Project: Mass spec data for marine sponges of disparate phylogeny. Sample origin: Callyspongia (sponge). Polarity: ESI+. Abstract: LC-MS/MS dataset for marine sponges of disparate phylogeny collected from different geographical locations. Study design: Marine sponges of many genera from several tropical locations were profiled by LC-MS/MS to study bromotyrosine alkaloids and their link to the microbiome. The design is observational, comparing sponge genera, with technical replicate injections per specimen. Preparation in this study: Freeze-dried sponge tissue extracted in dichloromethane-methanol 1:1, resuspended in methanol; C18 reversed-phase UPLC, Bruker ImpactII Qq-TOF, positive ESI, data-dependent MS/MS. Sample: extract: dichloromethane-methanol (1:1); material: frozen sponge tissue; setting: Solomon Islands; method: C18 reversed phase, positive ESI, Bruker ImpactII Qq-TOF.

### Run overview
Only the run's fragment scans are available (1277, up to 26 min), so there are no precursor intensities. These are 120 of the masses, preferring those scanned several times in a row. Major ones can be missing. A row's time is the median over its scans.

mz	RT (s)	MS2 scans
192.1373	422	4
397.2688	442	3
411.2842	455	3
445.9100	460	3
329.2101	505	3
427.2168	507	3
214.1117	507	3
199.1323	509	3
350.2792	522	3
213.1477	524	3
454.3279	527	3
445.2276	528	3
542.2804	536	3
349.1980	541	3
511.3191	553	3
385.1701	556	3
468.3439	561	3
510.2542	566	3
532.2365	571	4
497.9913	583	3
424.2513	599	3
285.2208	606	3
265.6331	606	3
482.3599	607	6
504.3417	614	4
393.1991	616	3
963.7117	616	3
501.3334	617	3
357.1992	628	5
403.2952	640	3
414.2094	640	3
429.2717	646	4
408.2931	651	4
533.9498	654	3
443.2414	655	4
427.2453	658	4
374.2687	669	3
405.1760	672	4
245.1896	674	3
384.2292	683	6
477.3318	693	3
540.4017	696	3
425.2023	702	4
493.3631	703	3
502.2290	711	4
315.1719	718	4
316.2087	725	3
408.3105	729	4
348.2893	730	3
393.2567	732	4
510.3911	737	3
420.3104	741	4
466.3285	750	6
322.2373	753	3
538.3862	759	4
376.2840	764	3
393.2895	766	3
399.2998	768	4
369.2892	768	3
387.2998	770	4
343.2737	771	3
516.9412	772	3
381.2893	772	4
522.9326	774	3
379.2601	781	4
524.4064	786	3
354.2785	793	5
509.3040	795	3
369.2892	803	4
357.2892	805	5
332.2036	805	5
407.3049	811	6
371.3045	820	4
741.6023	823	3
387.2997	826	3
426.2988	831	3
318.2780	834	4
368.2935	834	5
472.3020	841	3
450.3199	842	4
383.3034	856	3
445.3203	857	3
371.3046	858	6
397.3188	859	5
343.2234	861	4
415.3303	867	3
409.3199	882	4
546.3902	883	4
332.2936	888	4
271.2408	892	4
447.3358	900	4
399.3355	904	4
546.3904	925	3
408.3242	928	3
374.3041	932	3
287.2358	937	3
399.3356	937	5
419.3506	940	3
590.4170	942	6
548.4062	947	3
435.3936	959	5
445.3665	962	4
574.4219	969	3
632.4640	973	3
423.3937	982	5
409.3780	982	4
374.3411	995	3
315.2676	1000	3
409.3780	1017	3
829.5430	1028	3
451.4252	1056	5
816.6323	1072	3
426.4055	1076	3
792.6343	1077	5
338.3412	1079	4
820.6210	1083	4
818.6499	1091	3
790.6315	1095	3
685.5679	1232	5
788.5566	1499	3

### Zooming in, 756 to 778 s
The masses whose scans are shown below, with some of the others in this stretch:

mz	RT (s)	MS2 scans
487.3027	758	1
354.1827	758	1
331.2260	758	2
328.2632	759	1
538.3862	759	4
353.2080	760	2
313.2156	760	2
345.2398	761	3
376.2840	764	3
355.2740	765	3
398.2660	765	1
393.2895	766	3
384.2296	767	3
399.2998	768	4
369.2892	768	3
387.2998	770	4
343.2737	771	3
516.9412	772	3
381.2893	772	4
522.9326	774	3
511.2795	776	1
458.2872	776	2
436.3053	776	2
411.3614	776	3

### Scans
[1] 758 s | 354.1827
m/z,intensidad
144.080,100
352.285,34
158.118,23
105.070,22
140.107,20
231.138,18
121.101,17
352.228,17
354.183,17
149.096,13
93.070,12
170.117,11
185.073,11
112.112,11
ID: Best ion formula, uncertain: C19H29ClNO3+. A better scan would help confirm this. (p = 0.73).
Annotated peaks: 93.070 = C7H9+; 105.070 = C8H9+; 112.112 = C7H14N+; 121.101 = C9H13+; 140.107 = C8H14NO+; 144.080 = C10H10N+; 149.096 = C10H13O+; 158.118 = C8H16NO2+; 170.117 = C9H16NO2+; 185.073 = C10H14ClO+; 231.138 = C15H19O2+; 354.183 = C19H29ClNO3+ (precursor)

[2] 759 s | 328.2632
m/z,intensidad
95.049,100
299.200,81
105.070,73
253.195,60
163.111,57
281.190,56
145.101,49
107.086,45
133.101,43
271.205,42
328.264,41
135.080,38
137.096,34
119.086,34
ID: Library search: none. No confident formula. Low-mass fragments fit 163.111 C11H15O+, 145.101 C11H13+, 137.096 C9H13O+, 135.080 C9H11O+, 133.101 C10H13+, 119.086 C9H11+, 107.086 C8H11+, 105.070 C8H9+, 95.049 C6H7O+.

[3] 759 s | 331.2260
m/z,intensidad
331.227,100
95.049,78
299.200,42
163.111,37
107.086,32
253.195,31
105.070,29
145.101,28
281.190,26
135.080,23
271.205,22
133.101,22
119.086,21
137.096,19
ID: Composition C21H31O3+; not identified further. (p = 1.00).
Annotated peaks: 95.049 = C6H7O+; 105.070 = C8H9+; 107.086 = C8H11+; 119.086 = C9H11+; 133.101 = C10H13+; 135.080 = C9H11O+; 137.096 = C9H13O+; 145.101 = C11H13+; 163.111 = C11H15O+; 253.195 = C19H25+; 271.205 = C19H27O+; 281.190 = C20H25O+; 299.200 = C20H27O2+; 331.227 = C21H31O3+ (precursor)

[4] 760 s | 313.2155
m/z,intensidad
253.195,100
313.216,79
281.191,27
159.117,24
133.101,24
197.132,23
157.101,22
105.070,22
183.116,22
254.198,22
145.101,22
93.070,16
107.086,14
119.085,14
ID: Composition C21H29O2+; not identified further. (p = 1.00).
Annotated peaks: 93.070 = C7H9+; 105.070 = C8H9+; 107.086 = C8H11+; 119.085 = C9H11+; 133.101 = C10H13+; 145.101 = C11H13+; 157.101 = C12H13+; 159.117 = C12H15+; 183.116 = C14H15+; 197.132 = C15H17+; 253.195 = C19H25+; 281.191 = C20H25O+; 313.216 = C21H29O2+ (precursor)

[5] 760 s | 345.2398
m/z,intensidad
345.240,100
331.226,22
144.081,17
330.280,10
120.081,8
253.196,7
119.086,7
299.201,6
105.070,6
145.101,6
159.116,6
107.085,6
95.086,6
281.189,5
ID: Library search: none. No confident formula. Low-mass fragments fit 145.101 C11H13+, 144.081 C10H10N+, 120.081 C8H10N+, 107.085 C8H11+, 105.070 C8H9+, 95.086 C7H11+. Commonly read as 120.081 (phenylalanine immonium), though other structures fit.

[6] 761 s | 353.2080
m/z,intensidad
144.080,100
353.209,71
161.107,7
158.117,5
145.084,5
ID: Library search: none. No confident formula. Low-mass fragments fit 161.107 C10H13N2+, 144.080 C10H10N+.

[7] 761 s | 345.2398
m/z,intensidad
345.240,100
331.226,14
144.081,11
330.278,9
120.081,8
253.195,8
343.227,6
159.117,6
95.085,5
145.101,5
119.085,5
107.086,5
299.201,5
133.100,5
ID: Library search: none. No confident formula. Low-mass fragments fit 145.101 C11H13+, 144.081 C10H10N+, 133.100 C10H13+, 120.081 C8H10N+, 119.085 C9H11+, 107.086 C8H11+, 95.085 C7H11+. Commonly read as 120.081 (phenylalanine immonium), though other structures fit.

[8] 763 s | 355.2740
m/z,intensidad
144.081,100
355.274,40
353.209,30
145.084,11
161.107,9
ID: Ion C23H35N2O+, likely [M+H]+ of C23H34N2O; structure open. (p = 0.89). Class: Indoles and derivatives.
Annotated peaks: 144.081 = C10H10N+; 161.107 = C10H13N2+; 355.274 = C23H35N2O+ (precursor)

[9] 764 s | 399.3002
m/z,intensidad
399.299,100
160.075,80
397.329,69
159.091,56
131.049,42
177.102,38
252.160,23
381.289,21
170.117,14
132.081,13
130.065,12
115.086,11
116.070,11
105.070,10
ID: Ion C25H39N2O2+, likely [M+H]+ of C25H38N2O2; structure open. (p = 0.75).
Annotated peaks: 105.070 = C8H9+; 115.086 = C5H11N2O+; 116.070 = C5H10NO2+; 130.065 = C9H8N+; 131.049 = C9H7O+; 132.081 = C9H10N+; 159.091 = C10H11N2+; 160.075 = C10H10NO+; 170.117 = C9H16NO2+; 177.102 = C10H13N2O+; 381.289 = C25H37N2O+; 399.299 = C25H39N2O2+ (precursor)

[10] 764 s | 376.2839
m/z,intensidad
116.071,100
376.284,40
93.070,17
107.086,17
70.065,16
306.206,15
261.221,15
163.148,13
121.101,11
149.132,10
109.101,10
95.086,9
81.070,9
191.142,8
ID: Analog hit: FA 18:3 amide of leucine | [M+H]+ | delta -16.0313 | -CH4. (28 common, 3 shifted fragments) Formula C23H37NO3, [M+H]+. The link is tentative.
Annotated peaks: 70.065 = C4H8N+; 81.070 = C6H9+; 93.070 = C7H9+; 95.086 = C7H11+; 107.086 = C8H11+; 109.101 = C8H13+; 116.071 = C5H10NO2+; 121.101 = C9H13+; 149.132 = C11H17+; 163.148 = C12H19+; 261.221 = C18H29O+; 376.284 = C23H38NO3+ (precursor)

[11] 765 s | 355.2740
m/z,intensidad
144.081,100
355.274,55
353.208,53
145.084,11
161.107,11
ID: Ion C23H35N2O+, likely [M+H]+ of C23H34N2O; structure open. (p = 0.89). Class: Indoles and derivatives.
Annotated peaks: 144.081 = C10H10N+; 161.107 = C10H13N2+; 355.274 = C23H35N2O+ (precursor)

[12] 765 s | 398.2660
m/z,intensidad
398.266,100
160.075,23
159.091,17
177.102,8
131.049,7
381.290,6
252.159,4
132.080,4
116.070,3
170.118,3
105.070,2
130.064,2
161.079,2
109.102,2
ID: Elutes with scan 10, and the two masses fit one molecule, C23H37NO3, as [M+H]+ there and [M+Na]+ here. That would make the ion C23H37NNaO3+.
Annotated peaks: 105.070 = C8H9+; 109.102 = C8H13+; 116.070 = C5H10NO2+; 130.064 = C9H8N+; 131.049 = C9H7O+; 132.080 = C9H10N+; 160.075 = C10H10NO+; 170.118 = C9H16NO2+; 252.159 = C14H22NO3+; 398.266 = C23H37NNaO3+ (precursor)

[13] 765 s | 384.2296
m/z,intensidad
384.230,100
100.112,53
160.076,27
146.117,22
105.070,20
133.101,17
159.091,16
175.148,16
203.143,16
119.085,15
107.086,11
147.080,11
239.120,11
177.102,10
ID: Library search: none. No confident formula. Low-mass fragments fit 159.091 C10H11N2+, 146.117 C7H16NO2+, 133.101 C10H13+, 119.085 C9H11+, 107.086 C8H11+, 105.070 C8H9+, 100.112 C6H14N+. Commonly read as 159.091 (tryptophan immonium), though other structures fit.

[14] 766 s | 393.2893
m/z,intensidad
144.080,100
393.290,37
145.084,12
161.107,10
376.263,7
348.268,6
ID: Ion C26H37N2O+, likely [M+H]+ of C26H36N2O; structure open. (p = 0.82). Class: Indoles and derivatives.
Annotated peaks: 144.080 = C10H10N+; 161.107 = C10H13N2+; 348.268 = C25H34N+; 376.263 = C26H34NO+; 393.290 = C26H37N2O+ (precursor)

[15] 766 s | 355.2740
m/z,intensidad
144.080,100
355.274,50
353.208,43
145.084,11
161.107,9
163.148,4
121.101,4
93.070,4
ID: Ion C23H35N2O+, likely [M+H]+ of C23H34N2O; structure open. (p = 0.89). Class: Indoles and derivatives.
Annotated peaks: 93.070 = C7H9+; 121.101 = C9H13+; 144.080 = C10H10N+; 161.107 = C10H13N2+; 163.148 = C12H19+; 355.274 = C23H35N2O+ (precursor)

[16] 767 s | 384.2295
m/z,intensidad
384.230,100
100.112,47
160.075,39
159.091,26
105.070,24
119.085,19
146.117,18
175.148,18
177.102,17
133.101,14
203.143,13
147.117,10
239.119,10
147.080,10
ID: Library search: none. No confident formula. Low-mass fragments fit 159.091 C10H11N2+, 147.117 C11H15+, 146.117 C7H16NO2+, 133.101 C10H13+, 119.085 C9H11+, 105.070 C8H9+, 100.112 C6H14N+. Commonly read as 159.091 (tryptophan immonium), though other structures fit.

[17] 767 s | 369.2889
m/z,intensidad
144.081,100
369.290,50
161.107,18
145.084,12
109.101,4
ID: Composition C24H37N2O+; not identified further. (p = 1.00). Class: Indoles and derivatives.
Annotated peaks: 109.101 = C8H13+; 144.081 = C10H10N+; 161.107 = C10H13N2+; 369.290 = C24H37N2O+ (precursor)

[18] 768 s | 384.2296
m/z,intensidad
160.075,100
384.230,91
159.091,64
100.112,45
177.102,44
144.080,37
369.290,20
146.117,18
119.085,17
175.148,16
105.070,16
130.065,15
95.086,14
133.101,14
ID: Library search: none. No confident formula. Low-mass fragments fit 159.091 C10H11N2+, 144.080 C10H10N+, 133.101 C10H13+, 130.065 C9H8N+, 119.085 C9H11+, 105.070 C8H9+, 100.112 C6H14N+, 95.086 C7H11+. Commonly read as 159.091 (tryptophan immonium), 130.065 (indole methylene), though other structures fit.

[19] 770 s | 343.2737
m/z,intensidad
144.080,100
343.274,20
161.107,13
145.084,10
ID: tryptamine-C12:0, C22H34N2O, [M+H]+, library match (level 2). SMILES CCCCCCCCCCCC(=O)NCCc1c[nH]c2ccccc12 Branching and double-bond position are not determined by this spectrum.
Annotated peaks: 144.080 = C10H10N+; 161.107 = C10H13N2+; 343.274 = C22H35N2O+ (precursor)

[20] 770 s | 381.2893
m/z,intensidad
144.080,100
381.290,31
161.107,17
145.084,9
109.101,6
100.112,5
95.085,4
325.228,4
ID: Ion C25H37N2O+, likely [M+H]+ of C25H36N2O; structure open. (p = 0.72).
Annotated peaks: 95.085 = C7H11+; 100.112 = C6H14N+; 109.101 = C8H13+; 144.080 = C10H10N+; 161.107 = C10H13N2+; 325.228 = C21H29N2O+; 381.290 = C25H37N2O+ (precursor)
Structure candidates for C25H36N2O [M+H]+, most likely first: CC(C)=CCCC(C)=CCCC(C)CC(=O)NCCc1c[nH]c2ccccc12 (in silico) (0.16); not listed (0.84)

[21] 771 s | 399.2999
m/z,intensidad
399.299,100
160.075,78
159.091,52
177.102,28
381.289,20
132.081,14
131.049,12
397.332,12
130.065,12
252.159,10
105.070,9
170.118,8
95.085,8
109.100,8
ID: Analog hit: FA 18:1 amide of serotonin | [M+H]+ | delta -42.0470 | -C3H6. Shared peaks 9, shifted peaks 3. That gives C25H38N2O2 ([M+H]+). The link is tentative.
Annotated peaks: 95.085 = C7H11+; 105.070 = C8H9+; 109.100 = C8H13+; 130.065 = C9H8N+; 132.081 = C9H10N+; 159.091 = C10H11N2+; 160.075 = C10H10NO+; 177.102 = C10H13N2O+; 381.289 = C25H37N2O+; 399.299 = C25H39N2O2+ (precursor)

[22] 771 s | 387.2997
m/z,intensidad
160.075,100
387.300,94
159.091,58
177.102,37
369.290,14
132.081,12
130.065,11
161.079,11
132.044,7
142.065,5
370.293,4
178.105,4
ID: Ion C24H39N2O2+, likely [M+H]+ of C24H38N2O2; structure open. (p = 0.93). Class: Indoles and derivatives.
Annotated peaks: 130.065 = C9H8N+; 132.044 = C8H6NO+; 132.081 = C9H10N+; 142.065 = C10H8N+; 159.091 = C10H11N2+; 160.075 = C10H10NO+; 177.102 = C10H13N2O+; 369.290 = C24H37N2O+; 387.300 = C24H39N2O2+ (precursor)
Structure candidates for C24H38N2O2 [M+H]+, most likely first: N-[2-(5-hydroxy-1H-indol-3-yl)ethyl]tetradecanamide, CCCCCCCCCCCCCC(=O)NCCc1c[nH]c2ccc(O)cc12 (in silico) (0.11); not listed (0.89)

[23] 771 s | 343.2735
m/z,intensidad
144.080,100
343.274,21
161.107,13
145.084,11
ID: Neutral formula C22H34N2O ([M+H]+); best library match tryptamine-C12:0, SMILES c1cccc2[nH]cc(CCNC(=O)CCCCCCCCCCC)c12. Branching and double-bond position are not determined by this spectrum.
Annotated peaks: 144.080 = C10H10N+; 161.107 = C10H13N2+; 343.274 = C22H35N2O+ (precursor)

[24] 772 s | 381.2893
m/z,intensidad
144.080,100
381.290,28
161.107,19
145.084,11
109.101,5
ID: Ion C25H37N2O+, likely [M+H]+ of C25H36N2O; structure open. (p = 0.73).
Annotated peaks: 109.101 = C8H13+; 144.080 = C10H10N+; 161.107 = C10H13N2+; 381.290 = C25H37N2O+ (precursor)
Structure candidates for C25H36N2O [M+H]+, most likely first: CC(C)=CCCC(C)=CCCC(C)CC(=O)NCCc1c[nH]c2ccccc12 (in silico) (0.16); not listed (0.84)

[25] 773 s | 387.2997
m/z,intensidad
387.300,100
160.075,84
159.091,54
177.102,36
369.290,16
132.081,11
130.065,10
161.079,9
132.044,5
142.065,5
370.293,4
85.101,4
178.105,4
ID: Ion C24H39N2O2+, likely [M+H]+ of C24H38N2O2; structure open. (p = 0.93). Class: Indoles and derivatives.
Annotated peaks: 85.101 = C6H13+; 130.065 = C9H8N+; 132.044 = C8H6NO+; 132.081 = C9H10N+; 142.065 = C10H8N+; 159.091 = C10H11N2+; 160.075 = C10H10NO+; 177.102 = C10H13N2O+; 369.290 = C24H37N2O+; 387.300 = C24H39N2O2+ (precursor)
Structure candidates for C24H38N2O2 [M+H]+, most likely first: N-[2-(5-hydroxy-1H-indol-3-yl)ethyl]tetradecanamide, CCCCCCCCCCCCCC(=O)NCCc1c[nH]c2ccc(O)cc12 (in silico) (0.11); not listed (0.89)

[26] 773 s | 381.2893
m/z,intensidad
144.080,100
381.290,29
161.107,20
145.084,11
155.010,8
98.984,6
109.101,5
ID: Ion C25H37N2O+, likely [M+H]+ of C25H36N2O; structure open. (p = 0.73).
Annotated peaks: 109.101 = C8H13+; 144.080 = C10H10N+; 161.107 = C10H13N2+; 381.290 = C25H37N2O+ (precursor)
Structure candidates for C25H36N2O [M+H]+, most likely first: CC(C)=CCCC(C)=CCCC(C)CC(=O)NCCc1c[nH]c2ccccc12 (in silico) (0.16); not listed (0.84)

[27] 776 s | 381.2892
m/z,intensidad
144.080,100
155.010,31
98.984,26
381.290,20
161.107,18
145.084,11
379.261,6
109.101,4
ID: Ion C25H37N2O+, likely [M+H]+ of C25H36N2O; structure open. (p = 0.72).
Annotated peaks: 109.101 = C8H13+; 144.080 = C10H10N+; 161.107 = C10H13N2+; 381.290 = C25H37N2O+ (precursor)
Structure candidates for C25H36N2O [M+H]+, most likely first: CC(C)=CCCC(C)=CCCC(C)CC(=O)NCCc1c[nH]c2ccccc12 (in silico) (0.16); not listed (0.84)

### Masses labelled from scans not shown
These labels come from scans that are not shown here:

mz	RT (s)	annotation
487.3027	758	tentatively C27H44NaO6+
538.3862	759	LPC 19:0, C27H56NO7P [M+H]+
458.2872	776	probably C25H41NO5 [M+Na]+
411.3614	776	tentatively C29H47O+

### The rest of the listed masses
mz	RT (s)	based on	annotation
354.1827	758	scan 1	tentatively C19H29ClNO3+
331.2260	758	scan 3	C21H31O3+
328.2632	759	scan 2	unknown
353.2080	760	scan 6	unknown
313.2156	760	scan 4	C21H29O2+
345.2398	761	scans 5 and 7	unknown
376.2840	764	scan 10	probably C23H37NO3 [M+H]+
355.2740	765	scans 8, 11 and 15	probably C23H34N2O [M+H]+
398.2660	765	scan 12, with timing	probably [M+Na]+ of the molecule that gives 376.2840 (C23H37NO3)
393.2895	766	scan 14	probably C26H36N2O [M+H]+
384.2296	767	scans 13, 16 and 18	unknown
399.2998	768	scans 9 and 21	probably C25H38N2O2 [M+H]+
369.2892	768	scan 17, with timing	probably [M+H-H2O]+ of the molecule that gives 387.2998 (C24H38N2O2)
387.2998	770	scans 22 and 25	probably C24H38N2O2 [M+H]+
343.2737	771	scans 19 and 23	putatively tryptamine-C12:0 or an isomer, C22H34N2O [M+H]+
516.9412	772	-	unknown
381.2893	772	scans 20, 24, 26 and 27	probably C25H36N2O [M+H]+
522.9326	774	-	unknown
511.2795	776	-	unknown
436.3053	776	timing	probably [M+H]+ of the molecule that gives 458.2872 (C25H41NO5)

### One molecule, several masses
- At 764 s, 2 masses probably come from one molecule, C23H37NO3: 376.2840 [M+H]+ and 398.2660 [M+Na]+.
- At 770 s, 2 masses probably come from one molecule, C24H38N2O2: 387.2998 [M+H]+ and 369.2892 [M+H-H2O]+.
- At 776 s, 2 masses probably come from one molecule, C25H41NO5: 458.2872 [M+Na]+ and 436.3053 [M+H]+.